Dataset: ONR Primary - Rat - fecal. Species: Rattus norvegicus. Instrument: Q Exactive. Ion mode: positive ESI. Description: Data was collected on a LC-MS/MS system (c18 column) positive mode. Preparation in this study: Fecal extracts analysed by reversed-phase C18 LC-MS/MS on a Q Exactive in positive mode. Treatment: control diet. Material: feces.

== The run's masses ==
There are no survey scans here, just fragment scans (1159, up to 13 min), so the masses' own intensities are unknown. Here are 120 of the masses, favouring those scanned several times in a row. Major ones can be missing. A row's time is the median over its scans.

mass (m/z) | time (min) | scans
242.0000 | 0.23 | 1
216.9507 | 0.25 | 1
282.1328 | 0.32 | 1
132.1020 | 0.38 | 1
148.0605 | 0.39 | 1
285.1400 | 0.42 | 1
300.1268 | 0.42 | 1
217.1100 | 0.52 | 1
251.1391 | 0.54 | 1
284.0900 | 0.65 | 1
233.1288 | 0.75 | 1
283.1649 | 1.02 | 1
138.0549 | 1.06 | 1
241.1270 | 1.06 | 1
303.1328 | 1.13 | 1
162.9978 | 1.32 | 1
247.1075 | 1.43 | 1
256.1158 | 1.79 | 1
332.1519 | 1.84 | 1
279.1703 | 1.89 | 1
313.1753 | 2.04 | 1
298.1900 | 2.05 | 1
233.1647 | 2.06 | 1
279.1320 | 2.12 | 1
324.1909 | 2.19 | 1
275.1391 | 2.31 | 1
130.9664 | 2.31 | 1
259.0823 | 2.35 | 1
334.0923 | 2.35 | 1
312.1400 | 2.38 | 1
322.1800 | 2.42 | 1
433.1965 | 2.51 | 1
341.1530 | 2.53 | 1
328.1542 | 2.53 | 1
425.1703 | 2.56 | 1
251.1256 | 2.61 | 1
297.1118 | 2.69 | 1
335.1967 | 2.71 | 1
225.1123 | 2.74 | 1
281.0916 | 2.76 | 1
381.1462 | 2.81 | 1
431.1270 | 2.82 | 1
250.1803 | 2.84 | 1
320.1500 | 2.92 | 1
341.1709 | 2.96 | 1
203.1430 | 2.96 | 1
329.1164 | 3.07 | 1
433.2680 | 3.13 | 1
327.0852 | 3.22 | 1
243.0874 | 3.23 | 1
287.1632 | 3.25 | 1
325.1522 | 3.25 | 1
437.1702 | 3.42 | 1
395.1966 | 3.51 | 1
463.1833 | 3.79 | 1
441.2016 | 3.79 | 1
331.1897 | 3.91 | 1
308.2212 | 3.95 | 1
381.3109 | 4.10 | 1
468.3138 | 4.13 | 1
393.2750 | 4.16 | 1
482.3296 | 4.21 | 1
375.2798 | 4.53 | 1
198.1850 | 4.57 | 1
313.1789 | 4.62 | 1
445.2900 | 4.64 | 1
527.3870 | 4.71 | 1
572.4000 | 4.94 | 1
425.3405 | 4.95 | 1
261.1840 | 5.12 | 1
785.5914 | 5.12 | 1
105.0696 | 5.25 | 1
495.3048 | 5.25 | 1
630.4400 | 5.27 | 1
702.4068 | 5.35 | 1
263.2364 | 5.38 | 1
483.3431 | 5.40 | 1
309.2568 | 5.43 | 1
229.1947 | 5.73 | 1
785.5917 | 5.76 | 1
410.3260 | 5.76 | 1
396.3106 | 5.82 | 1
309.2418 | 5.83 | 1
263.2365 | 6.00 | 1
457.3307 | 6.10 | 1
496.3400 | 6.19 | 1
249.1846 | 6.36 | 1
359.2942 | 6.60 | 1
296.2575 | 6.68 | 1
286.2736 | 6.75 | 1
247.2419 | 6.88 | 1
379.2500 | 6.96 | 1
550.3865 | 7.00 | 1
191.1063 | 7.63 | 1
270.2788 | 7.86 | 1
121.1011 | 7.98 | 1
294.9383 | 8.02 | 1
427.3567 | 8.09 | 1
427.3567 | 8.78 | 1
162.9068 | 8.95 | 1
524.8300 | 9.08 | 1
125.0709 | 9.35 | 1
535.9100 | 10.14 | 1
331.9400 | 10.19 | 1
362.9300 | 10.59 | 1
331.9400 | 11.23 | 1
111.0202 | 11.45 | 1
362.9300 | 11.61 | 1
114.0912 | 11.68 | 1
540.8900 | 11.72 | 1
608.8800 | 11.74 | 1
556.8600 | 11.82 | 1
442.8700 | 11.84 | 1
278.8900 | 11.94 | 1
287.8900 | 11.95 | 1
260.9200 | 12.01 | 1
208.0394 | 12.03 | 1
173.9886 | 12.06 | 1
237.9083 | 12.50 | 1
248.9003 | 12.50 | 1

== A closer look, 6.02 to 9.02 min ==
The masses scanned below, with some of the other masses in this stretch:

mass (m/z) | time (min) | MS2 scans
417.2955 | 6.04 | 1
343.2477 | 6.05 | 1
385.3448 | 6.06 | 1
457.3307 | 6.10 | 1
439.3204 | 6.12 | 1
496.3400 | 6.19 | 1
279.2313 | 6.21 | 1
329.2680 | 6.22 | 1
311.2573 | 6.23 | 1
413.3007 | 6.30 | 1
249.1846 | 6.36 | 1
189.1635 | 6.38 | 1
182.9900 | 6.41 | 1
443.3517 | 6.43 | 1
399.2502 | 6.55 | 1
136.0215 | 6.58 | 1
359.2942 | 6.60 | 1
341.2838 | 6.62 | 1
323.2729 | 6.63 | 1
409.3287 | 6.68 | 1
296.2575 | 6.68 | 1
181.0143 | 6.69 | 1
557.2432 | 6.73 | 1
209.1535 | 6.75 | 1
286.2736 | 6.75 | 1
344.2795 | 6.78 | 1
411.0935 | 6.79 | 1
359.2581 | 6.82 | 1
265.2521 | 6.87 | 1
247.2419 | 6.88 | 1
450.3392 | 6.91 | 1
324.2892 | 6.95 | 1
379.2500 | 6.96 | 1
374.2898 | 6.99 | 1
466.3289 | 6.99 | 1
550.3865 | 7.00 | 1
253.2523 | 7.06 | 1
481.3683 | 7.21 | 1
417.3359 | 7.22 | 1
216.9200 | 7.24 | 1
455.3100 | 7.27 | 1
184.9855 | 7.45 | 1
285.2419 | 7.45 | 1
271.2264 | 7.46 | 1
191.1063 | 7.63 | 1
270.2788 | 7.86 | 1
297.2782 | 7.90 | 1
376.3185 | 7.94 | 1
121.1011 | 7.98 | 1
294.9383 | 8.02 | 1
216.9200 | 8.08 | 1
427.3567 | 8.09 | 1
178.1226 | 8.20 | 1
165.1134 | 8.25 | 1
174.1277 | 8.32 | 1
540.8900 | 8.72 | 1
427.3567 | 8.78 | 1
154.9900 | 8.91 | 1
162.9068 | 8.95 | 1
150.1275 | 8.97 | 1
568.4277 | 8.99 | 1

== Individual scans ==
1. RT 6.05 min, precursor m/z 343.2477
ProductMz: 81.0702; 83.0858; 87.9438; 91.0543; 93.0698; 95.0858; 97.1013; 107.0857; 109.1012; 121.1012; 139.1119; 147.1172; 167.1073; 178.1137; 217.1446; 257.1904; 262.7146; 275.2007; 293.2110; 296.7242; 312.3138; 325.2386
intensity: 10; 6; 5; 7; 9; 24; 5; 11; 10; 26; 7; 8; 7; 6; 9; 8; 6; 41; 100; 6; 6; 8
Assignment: Likely formula C19H34O5 ([M+H]+, ion C19H35O5+).
Assigned peaks: 325.2386 C19H33O4+ (loss of H2O) | 293.2110 C18H29O3+ | 275.2007 C18H27O2+ | 257.1904 C18H25O+ | 217.1446 C11H21O4+ (loss of C8H14O) | 167.1073 C10H15O2+ (loss of C9H20O3) | 147.1172 C11H15+ | 139.1119 C9H15O+ | 121.1012 C9H13+ | 109.1012 C8H13+ | 107.0857 C8H11+ | 97.1013 C7H13+ | 95.0858 C7H11+ | 93.0698 C7H9+ | 91.0543 C7H7+ | 83.0858 C6H11+ | 81.0702 C6H9+

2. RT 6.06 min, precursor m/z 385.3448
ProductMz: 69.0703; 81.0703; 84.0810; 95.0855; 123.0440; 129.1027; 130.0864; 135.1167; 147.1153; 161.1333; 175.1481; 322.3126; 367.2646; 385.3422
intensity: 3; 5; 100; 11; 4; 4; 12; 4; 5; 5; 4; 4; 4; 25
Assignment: Likely formula C22H44N2O3 ([M+H]+, ion C22H45N2O3+).
Candidates for C22H44N2O3 [M+H]+, with the chance of each: 2-amino-6-(hexadecanoylamino)hexanoic acid, CCCCCCCCCCCCCCCC(=O)NCCCCC(N)C(=O)O (0.18) | Lys-C16:0, CCCCCCCCCCCCCCCC(=O)NC(CCCCN)C(=O)O (0.12) | none of these (0.70)
Assigned peaks: 385.3422 C22H45N2O3+ precursor | 161.1333 C12H17+ | 130.0864 C6H12NO2+ | 95.0855 C7H11+ | 84.0810 C5H10N+ | 81.0703 C6H9+

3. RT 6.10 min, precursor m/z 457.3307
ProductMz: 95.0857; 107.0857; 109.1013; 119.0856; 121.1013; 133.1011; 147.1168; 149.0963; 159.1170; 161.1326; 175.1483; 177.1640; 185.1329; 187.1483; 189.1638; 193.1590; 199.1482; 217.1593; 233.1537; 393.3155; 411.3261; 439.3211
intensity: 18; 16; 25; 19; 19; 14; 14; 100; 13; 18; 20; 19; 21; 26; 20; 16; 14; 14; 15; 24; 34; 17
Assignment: Level 3: related to the [M+H]+ ion of Betulonic acid, C=C(C)C1CCC2(C(=O)O)CCC3(C)C(CCC4C5(C)CCC(=O)C(C)(C)C5CCC43C)C12, with +O -CH2 (+1.9793 Da). So [M+H]+ of C29H44O4. Treat the relationship as a lead only.
Assigned peaks: 439.3211 C29H43O3+ (loss of H2O) | 411.3261 C28H43O2+ (loss of CH2O2) | 393.3155 C28H41O+ (loss of CH2O2 + H2O) | 233.1537 C15H21O2+ | 217.1593 C15H21O+ | 193.1590 C13H21O+ | 189.1638 C14H21+ | 187.1483 C14H19+ | 185.1329 C14H17+ | 177.1640 C13H21+ | 175.1483 C13H19+ | 161.1326 C12H17+ | 159.1170 C12H15+ | 149.0963 C10H13O+ | 147.1168 C11H15+ | 133.1011 C10H13+ | 121.1013 C9H13+ | 119.0856 C9H11+ | 109.1013 C8H13+ | 107.0857 C8H11+ | 95.0857 C7H11+

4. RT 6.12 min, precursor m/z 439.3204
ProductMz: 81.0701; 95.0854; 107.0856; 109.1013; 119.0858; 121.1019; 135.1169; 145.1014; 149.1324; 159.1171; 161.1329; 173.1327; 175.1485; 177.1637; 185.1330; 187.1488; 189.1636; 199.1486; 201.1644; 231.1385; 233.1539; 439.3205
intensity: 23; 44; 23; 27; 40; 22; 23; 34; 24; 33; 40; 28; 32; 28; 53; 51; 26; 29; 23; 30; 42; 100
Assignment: Appears at about the same time as scan 3, and together they fit one molecule, C29H44O4, as [M+H]+ there and [M+H-H2O]+ here. The ion is then C29H43O3+.
Assigned peaks: 439.3205 C29H43O3+ precursor | 233.1539 C15H21O2+ | 231.1385 C15H19O2+ | 201.1644 C15H21+ | 199.1486 C15H19+ | 189.1636 C14H21+ | 187.1488 C14H19+ | 185.1330 C14H17+ | 175.1485 C13H19+ | 173.1327 C13H17+ | 161.1329 C12H17+ | 159.1171 C12H15+ | 149.1324 C11H17+ | 145.1014 C11H13+ | 135.1169 C10H15+ | 121.1019 C9H13+ | 119.0858 C9H11+ | 109.1013 C8H13+ | 107.0856 C8H11+ | 95.0854 C7H11+ | 81.0701 C6H9+

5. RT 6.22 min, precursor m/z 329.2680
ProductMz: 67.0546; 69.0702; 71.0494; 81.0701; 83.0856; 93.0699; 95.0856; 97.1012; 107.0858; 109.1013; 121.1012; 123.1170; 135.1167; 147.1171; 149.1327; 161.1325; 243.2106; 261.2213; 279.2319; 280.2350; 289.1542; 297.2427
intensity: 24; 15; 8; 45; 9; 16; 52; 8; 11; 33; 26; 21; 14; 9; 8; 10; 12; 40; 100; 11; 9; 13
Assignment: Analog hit: 8-hydroxy-8-(3-octyloxiran-2-yl)octanoic acid | CCCCCCCCC1OC1C(O)CCCCCCC(=O)O | [M+H]+ | delta +14.0157 | +CH2. So [M+H]+ of C19H36O4. The formula is firmer than the structure.
Assigned peaks: 279.2319 C18H31O2+ | 261.2213 C18H29O+ | 243.2106 C18H27+ | 161.1325 C12H17+ | 149.1327 C11H17+ | 147.1171 C11H15+ | 135.1167 C10H15+ | 123.1170 C9H15+ | 121.1012 C9H13+ | 109.1013 C8H13+ | 107.0858 C8H11+ | 97.1012 C7H13+ | 95.0856 C7H11+ | 93.0699 C7H9+ | 83.0856 C6H11+ | 81.0701 C6H9+

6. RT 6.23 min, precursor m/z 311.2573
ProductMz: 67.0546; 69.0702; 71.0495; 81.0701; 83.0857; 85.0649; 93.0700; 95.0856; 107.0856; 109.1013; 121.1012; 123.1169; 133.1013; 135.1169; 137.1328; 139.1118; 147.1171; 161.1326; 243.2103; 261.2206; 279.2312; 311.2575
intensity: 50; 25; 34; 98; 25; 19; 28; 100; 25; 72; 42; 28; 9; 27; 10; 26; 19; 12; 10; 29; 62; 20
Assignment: Comes out with scan 5, and the two masses fit one molecule, C19H36O4, as [M+H]+ there and [M+H-H2O]+ here. So this ion is probably C19H35O3+.
Assigned peaks: 311.2575 C19H35O3+ precursor | 279.2312 C18H31O2+ (loss of CH4O) | 261.2206 C18H29O+ | 243.2103 C18H27+ | 161.1326 C12H17+ | 147.1171 C11H15+ | 139.1118 C9H15O+ (loss of C10H20O2) | 137.1328 C10H17+ (loss of C9H18O3) | 135.1169 C10H15+ (loss of C9H20O3) | 133.1013 C10H13+ | 123.1169 C9H15+ (loss of C10H20O3) | 121.1012 C9H13+ (loss of C10H22O3) | 109.1013 C8H13+ | 107.0856 C8H11+ | 95.0856 C7H11+ | 93.0700 C7H9+ | 85.0649 C5H9O+ | 83.0857 C6H11+ | 81.0701 C6H9+ | 71.0495 C4H7O+ | 69.0702 C5H9+ | 67.0546 C5H7+

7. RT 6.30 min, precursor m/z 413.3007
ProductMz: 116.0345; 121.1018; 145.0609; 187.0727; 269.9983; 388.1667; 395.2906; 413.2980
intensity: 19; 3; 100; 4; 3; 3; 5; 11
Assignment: Ion formula probably C22H41N2O5+. This ion alone may not settle the call.
Assigned peaks: 413.2980 C22H41N2O5+ precursor | 395.2906 C22H39N2O4+ (loss of H2O) | 145.0609 C5H9N2O3+ | 116.0345 C4H6NO3+

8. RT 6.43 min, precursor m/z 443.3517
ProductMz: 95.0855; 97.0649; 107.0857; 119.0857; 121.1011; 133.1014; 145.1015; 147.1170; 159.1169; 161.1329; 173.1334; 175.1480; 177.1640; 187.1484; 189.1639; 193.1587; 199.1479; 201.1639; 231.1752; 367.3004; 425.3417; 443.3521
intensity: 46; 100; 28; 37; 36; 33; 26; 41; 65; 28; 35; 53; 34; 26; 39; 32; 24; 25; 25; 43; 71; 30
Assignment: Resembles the [M+H]+ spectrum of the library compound (C=C(C)C1CCC2(C(=O)O)CCC3(C)C(CCC4C5(C)CCC(=O)C(C)(C)C5C(O)CC43C)C12, m/z 471.3469); the precursor differs by -CO. That gives C29H46O3 ([M+H]+). The formula is firmer than the structure.
Assigned peaks: 443.3521 C29H47O3+ precursor | 425.3417 C29H45O2+ (loss of H2O) | 231.1752 C16H23O+ | 201.1639 C15H21+ | 199.1479 C15H19+ | 193.1587 C13H21O+ | 189.1639 C14H21+ | 187.1484 C14H19+ | 177.1640 C13H21+ | 175.1480 C13H19+ | 173.1334 C13H17+ | 161.1329 C12H17+ | 159.1169 C12H15+ | 147.1170 C11H15+ | 145.1015 C11H13+ | 133.1014 C10H13+ | 121.1011 C9H13+ | 119.0857 C9H11+ | 107.0857 C8H11+ | 95.0855 C7H11+

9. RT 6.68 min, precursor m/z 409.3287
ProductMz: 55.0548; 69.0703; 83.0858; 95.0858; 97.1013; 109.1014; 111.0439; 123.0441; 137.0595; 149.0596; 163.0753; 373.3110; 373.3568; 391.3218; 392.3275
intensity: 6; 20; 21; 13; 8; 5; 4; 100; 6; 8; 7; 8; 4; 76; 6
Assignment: Likely formula C25H44O4 ([M+H]+, ion C25H45O4+).
Assigned peaks: 391.3218 C25H43O3+ (loss of H2O) | 373.3110 C25H41O2+ (loss of 2 H2O) | 163.0753 C10H11O2+ | 149.0596 C9H9O2+ | 137.0595 C8H9O2+ | 123.0441 C7H7O2+ | 109.1014 C8H13+ | 97.1013 C7H13+ | 95.0858 C7H11+ | 83.0858 C6H11+ | 69.0703 C5H9+ | 55.0548 C4H7+

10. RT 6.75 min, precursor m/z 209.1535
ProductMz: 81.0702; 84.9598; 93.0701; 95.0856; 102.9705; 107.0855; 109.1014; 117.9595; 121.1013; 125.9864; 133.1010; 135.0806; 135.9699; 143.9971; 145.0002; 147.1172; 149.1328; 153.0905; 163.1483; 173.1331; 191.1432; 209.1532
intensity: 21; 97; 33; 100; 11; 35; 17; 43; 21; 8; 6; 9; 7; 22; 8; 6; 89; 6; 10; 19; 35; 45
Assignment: Composition C13H21O2+; not identified further.
Assigned peaks: 209.1532 C13H21O2+ precursor | 191.1432 C13H19O+ (loss of H2O) | 173.1331 C13H17+ (loss of 2 H2O) | 163.1483 C12H19+ (loss of CH2O2) | 153.0905 C9H13O2+ (loss of C4H8) | 149.1328 C11H17+ (loss of C2H4O2) | 147.1172 C11H15+ (loss of C2H6O2) | 135.0806 C9H11O+ (loss of C4H10O) | 133.1010 C10H13+ (loss of C3H8O2) | 121.1013 C9H13+ (loss of C4H8O2) | 109.1014 C8H13+ (loss of C5H8O2) | 107.0855 C8H11+ (loss of C5H10O2) | 95.0856 C7H11+ (loss of C6H10O2) | 93.0701 C7H9+ (loss of C6H12O2) | 81.0702 C6H9+ (loss of C7H12O2)

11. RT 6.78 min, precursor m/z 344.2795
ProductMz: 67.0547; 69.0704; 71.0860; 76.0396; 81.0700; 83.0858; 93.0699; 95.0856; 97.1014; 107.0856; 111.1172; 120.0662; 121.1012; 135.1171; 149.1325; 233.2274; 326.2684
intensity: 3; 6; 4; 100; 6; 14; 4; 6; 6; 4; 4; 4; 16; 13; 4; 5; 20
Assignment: Composition C19H38NO4+; not identified further. Class: Carboxylic acids and derivatives.
Assigned peaks: 326.2684 C19H36NO3+ (loss of H2O) | 233.2274 C17H29+ | 135.1171 C10H15+ | 121.1012 C9H13+ | 97.1014 C7H13+ | 95.0856 C7H11+ | 83.0858 C6H11+ | 81.0700 C6H9+ | 76.0396 C2H6NO2+ | 71.0860 C5H11+ | 69.0704 C5H9+

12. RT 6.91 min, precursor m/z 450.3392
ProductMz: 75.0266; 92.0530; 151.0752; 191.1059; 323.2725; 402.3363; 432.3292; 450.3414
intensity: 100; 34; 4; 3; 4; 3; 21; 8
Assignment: Likely formula C27H47NO2S ([M+H]+, ion C27H48NO2S+).
Candidates for C27H47NO2S [M+H]+, with the chance of each: CSCCNC(=O)CCC(C)C1CCC2C3CCC4CC(O)CCC4(C)C3CCC12C (in silico) (0.21) | none of these (0.79)
Assigned peaks: 450.3414 C27H48NO2S+ precursor | 432.3292 C27H46NOS+ (loss of H2O) | 323.2725 C24H35+ | 151.0752 C9H11O2+ | 92.0530 C3H10NS+ | 75.0266 C3H7S+

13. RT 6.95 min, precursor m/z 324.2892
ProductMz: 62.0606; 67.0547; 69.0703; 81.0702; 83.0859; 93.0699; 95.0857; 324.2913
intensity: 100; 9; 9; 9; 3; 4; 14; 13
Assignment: Lipid NAE 18:2 (C20H37NO2, [M+H]+); chains and positions are not fixed.
Assigned peaks: 324.2913 C20H38NO2+ precursor | 95.0857 C7H11+ | 81.0702 C6H9+ | 69.0703 C5H9+ | 67.0547 C5H7+ | 62.0606 C2H8NO+

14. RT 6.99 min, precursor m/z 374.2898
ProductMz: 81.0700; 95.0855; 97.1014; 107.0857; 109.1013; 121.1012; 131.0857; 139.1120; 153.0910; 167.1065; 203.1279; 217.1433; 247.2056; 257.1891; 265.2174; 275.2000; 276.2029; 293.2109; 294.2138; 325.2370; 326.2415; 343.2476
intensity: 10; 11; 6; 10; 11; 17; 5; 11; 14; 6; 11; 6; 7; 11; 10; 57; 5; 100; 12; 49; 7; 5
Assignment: Likely formula C20H36O5 ([M+NH4]+, ion C20H40NO5+).
Assigned peaks: 343.2476 C19H35O5+ (loss of CH5N) | 325.2370 C19H33O4+ | 293.2109 C18H29O3+ | 275.2000 C18H27O2+ | 265.2174 C17H29O2+ | 257.1891 C18H25O+ | 247.2056 C17H27O+ | 217.1433 C11H21O4+ (loss of C9H19NO) | 203.1279 C10H19O4+ (loss of C10H21NO) | 167.1065 C10H15O2+ | 153.0910 C9H13O2+ | 139.1120 C9H15O+ | 131.0857 C10H11+ | 121.1012 C9H13+ | 109.1013 C8H13+ | 107.0857 C8H11+ | 97.1014 C7H13+ | 95.0855 C7H11+ | 81.0700 C6H9+

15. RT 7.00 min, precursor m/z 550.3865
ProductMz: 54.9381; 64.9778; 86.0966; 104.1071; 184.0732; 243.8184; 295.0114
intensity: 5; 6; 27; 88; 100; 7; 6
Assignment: lysophosphatidylcholine; LPC 20:1; C28H56NO7P; [M+H]+.
Assigned peaks: 184.0732 C5H15NO4P+ | 104.1071 C5H14NO+ | 86.0966 C5H12N+

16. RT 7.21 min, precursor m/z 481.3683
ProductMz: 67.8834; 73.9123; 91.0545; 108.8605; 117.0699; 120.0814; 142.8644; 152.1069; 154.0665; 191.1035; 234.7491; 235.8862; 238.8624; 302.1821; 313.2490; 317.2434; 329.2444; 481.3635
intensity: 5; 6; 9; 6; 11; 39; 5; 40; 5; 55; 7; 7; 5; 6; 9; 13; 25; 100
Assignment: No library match. No confident formula. Small ions: 120.0814 C8H10N+, 117.0699 C9H9+, 91.0545 C7H7+.

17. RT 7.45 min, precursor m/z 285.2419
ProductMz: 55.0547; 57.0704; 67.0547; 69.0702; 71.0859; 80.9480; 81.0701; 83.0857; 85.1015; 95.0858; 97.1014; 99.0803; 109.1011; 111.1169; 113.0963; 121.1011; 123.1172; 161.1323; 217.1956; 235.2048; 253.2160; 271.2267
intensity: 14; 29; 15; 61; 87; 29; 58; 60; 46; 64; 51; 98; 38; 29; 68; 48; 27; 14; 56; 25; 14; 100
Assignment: Likely formula C17H32O3 ([M+H]+, ion C17H33O3+).
Candidates for C17H32O3 [M+H]+, with the chance of each: methyl 12-oxohexadecanoate, CCCCC(=O)CCCCCCCCCCC(=O)OC (0.10) | methyl 11-oxohexadecanoate, CCCCCC(=O)CCCCCCCCCC(=O)OC (0.03) | none of these (0.87)
Assigned peaks: 271.2267 C16H31O3+ (loss of CH2) | 253.2160 C16H29O2+ (loss of CH4O) | 235.2048 C16H27O+ | 217.1956 C16H25+ | 123.1172 C9H15+ (loss of C8H18O3) | 121.1011 C9H13+ | 113.0963 C7H13O+ (loss of C10H20O2) | 111.1169 C8H15+ (loss of C9H18O3) | 109.1011 C8H13+ (loss of C9H20O3) | 99.0803 C6H11O+ (loss of C11H22O2) | 97.1014 C7H13+ (loss of C10H20O3) | 95.0858 C7H11+ (loss of C10H22O3) | 85.1015 C6H13+ | 83.0857 C6H11+ | 81.0701 C6H9+ | 71.0859 C5H11+ | 69.0702 C5H9+ | 67.0547 C5H7+ | 57.0704 C4H9+ | 55.0547 C4H7+

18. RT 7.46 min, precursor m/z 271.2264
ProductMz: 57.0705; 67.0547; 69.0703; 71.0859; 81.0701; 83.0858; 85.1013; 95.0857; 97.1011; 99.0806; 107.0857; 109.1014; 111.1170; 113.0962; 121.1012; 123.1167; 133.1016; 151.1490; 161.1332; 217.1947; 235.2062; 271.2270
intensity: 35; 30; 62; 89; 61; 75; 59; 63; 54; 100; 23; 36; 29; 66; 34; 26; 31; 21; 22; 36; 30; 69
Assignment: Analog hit: FA 18:1;O2 | [M+H-H2O]+ | delta -26.0157 | -C2H2. That gives C16H31O3+. The scaffold is a hypothesis.
Assigned peaks: 271.2270 C16H31O3+ precursor | 235.2062 C16H27O+ (loss of 2 H2O) | 217.1947 C16H25+ (loss of 3 H2O) | 151.1490 C11H19+ (loss of C5H12O3) | 133.1016 C10H13+ | 123.1167 C9H15+ (loss of C7H16O3) | 121.1012 C9H13+ | 113.0962 C7H13O+ (loss of C9H18O2) | 111.1170 C8H15+ (loss of C8H16O3) | 109.1014 C8H13+ (loss of C8H18O3) | 107.0857 C8H11+ | 99.0806 C6H11O+ (loss of C10H20O2) | 97.1011 C7H13+ (loss of C9H18O3) | 95.0857 C7H11+ (loss of C9H20O3) | 85.1013 C6H13+ (loss of C10H18O3) | 83.0858 C6H11+ (loss of C10H20O3) | 81.0701 C6H9+ (loss of C10H22O3) | 71.0859 C5H11+ | 69.0703 C5H9+ | 67.0547 C5H7+ | 57.0705 C4H9+

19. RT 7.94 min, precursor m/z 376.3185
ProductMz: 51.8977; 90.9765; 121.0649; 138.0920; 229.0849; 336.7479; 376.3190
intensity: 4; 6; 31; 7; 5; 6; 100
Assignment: Likely formula C24H41NO2 ([M+H]+, ion C24H42NO2+).
Assigned peaks: 376.3190 C24H42NO2+ precursor | 138.0920 C8H12NO+ | 121.0649 C8H9O+

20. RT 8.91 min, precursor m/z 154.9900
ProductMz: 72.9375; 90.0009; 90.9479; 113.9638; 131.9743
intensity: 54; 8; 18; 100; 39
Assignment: Reads as inorganic or metal-containing ion.

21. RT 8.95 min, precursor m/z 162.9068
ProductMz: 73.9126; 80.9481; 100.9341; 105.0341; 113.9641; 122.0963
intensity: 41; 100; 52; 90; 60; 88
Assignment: Reads as inorganic or metal-containing ion. This scan alone may not settle the call.

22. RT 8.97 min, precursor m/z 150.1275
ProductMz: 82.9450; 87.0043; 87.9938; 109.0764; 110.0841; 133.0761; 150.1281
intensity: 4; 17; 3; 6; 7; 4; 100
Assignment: Ion formula probably C10H16N+.

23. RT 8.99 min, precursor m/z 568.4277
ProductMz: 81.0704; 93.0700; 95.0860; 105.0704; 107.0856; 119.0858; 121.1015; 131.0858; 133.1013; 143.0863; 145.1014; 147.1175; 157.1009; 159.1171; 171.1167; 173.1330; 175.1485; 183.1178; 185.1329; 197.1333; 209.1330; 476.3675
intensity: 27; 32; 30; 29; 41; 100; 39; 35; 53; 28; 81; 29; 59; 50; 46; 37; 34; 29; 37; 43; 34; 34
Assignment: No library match. Ranked ion formulas (unconfirmed): C36H59NO2P+ 0.12. Small ions: 173.1330 C13H17+, 171.1167 C13H15+, 159.1171 C12H15+, 157.1009 C12H13+, 147.1175 C11H15+, 145.1014 C11H13+, 143.0863 C11H11+, 133.1013 C10H13+, 131.0858 C10H11+, 121.1015 C9H13+, 119.0858 C9H11+, 107.0856 C8H11+, 105.0704 C8H9+, 95.0860 C7H11+, 93.0700 C7H9+, 81.0704 C6H9+.

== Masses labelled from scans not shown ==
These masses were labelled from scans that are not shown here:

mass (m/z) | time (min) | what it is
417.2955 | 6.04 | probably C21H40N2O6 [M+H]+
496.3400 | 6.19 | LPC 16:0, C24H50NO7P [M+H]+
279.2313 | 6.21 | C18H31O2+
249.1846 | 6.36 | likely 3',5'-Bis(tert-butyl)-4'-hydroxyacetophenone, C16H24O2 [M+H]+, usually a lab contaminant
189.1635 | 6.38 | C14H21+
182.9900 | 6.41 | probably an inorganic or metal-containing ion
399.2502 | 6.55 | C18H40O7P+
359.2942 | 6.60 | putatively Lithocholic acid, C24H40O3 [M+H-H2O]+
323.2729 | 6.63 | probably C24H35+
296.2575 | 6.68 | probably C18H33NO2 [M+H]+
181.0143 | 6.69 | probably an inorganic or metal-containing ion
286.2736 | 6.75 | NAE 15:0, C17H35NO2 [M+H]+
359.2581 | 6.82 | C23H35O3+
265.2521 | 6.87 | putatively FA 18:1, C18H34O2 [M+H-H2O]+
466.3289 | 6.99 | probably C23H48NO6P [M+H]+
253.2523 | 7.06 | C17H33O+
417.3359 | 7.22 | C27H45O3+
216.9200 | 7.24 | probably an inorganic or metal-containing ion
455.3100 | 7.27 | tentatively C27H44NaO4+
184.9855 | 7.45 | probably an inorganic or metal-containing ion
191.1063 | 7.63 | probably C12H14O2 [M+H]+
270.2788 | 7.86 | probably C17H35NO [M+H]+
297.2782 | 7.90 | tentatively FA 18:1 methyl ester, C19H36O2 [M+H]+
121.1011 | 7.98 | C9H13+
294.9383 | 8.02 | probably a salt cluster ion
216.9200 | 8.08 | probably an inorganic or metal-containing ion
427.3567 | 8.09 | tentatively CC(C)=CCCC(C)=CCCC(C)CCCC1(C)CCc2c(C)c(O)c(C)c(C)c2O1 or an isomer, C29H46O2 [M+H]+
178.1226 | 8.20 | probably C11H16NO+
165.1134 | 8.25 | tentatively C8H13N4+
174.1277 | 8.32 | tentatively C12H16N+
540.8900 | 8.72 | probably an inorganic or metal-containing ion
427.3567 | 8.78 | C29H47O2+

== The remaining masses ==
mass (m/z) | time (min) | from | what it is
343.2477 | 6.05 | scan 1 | probably C19H34O5 [M+H]+
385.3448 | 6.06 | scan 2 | probably C22H44N2O3 [M+H]+
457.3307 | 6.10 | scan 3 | probably C29H44O4 [M+H]+
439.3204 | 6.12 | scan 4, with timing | probably [M+H-H2O]+ of the molecule that gives 457.3307 (C29H44O4)
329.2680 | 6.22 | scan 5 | probably C19H36O4 [M+H]+
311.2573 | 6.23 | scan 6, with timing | probably [M+H-H2O]+ of the molecule that gives 329.2680 (C19H36O4)
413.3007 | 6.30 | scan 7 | tentatively C22H41N2O5+
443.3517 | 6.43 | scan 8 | probably C29H46O3 [M+H]+
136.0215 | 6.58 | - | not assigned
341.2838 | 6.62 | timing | probably [M+H-2H2O]+ of the molecule that gives 359.2942 (putatively Lithocholic acid)
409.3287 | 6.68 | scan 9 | probably C25H44O4 [M+H]+
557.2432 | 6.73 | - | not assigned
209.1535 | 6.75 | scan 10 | C13H21O2+
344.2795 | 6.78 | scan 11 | C19H38NO4+
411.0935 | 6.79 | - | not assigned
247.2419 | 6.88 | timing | probably [M+H-2H2O]+ of the molecule that gives 265.2521 (putatively FA 18:1)
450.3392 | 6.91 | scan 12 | probably C27H47NO2S [M+H]+
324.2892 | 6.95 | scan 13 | NAE 18:2, C20H37NO2 [M+H]+
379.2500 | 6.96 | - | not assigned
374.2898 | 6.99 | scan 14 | probably C20H36O5 [M+NH4]+
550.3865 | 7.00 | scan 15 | LPC 20:1, C28H56NO7P [M+H]+
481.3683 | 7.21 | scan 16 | not assigned
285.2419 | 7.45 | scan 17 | probably C17H32O3 [M+H]+
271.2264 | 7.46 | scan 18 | C16H31O3+
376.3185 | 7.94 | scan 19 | probably C24H41NO2 [M+H]+
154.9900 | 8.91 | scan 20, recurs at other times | probably an inorganic or metal-containing ion (perhaps background, or a peak's tail)
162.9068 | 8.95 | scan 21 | probably an inorganic or metal-containing ion
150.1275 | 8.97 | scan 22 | tentatively C10H16N+
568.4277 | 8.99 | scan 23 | not assigned

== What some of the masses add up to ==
- At 6.10 min, 2 masses probably come from one molecule, C29H44O4: 457.3307 [M+H]+ and 439.3204 [M+H-H2O]+.
- At 6.22 min, 2 masses probably come from one molecule, C19H36O4: 329.2680 [M+H]+ and 311.2573 [M+H-H2O]+.
- At 6.60 min, 2 masses probably come from one molecule, putatively Lithocholic acid (C24H40O3): 359.2942 [M+H-H2O]+ and 341.2838 [M+H-2H2O]+.
- At 6.87 min, 2 masses probably come from one molecule, putatively FA 18:1 (C18H34O2): 265.2521 [M+H-H2O]+ and 247.2419 [M+H-2H2O]+.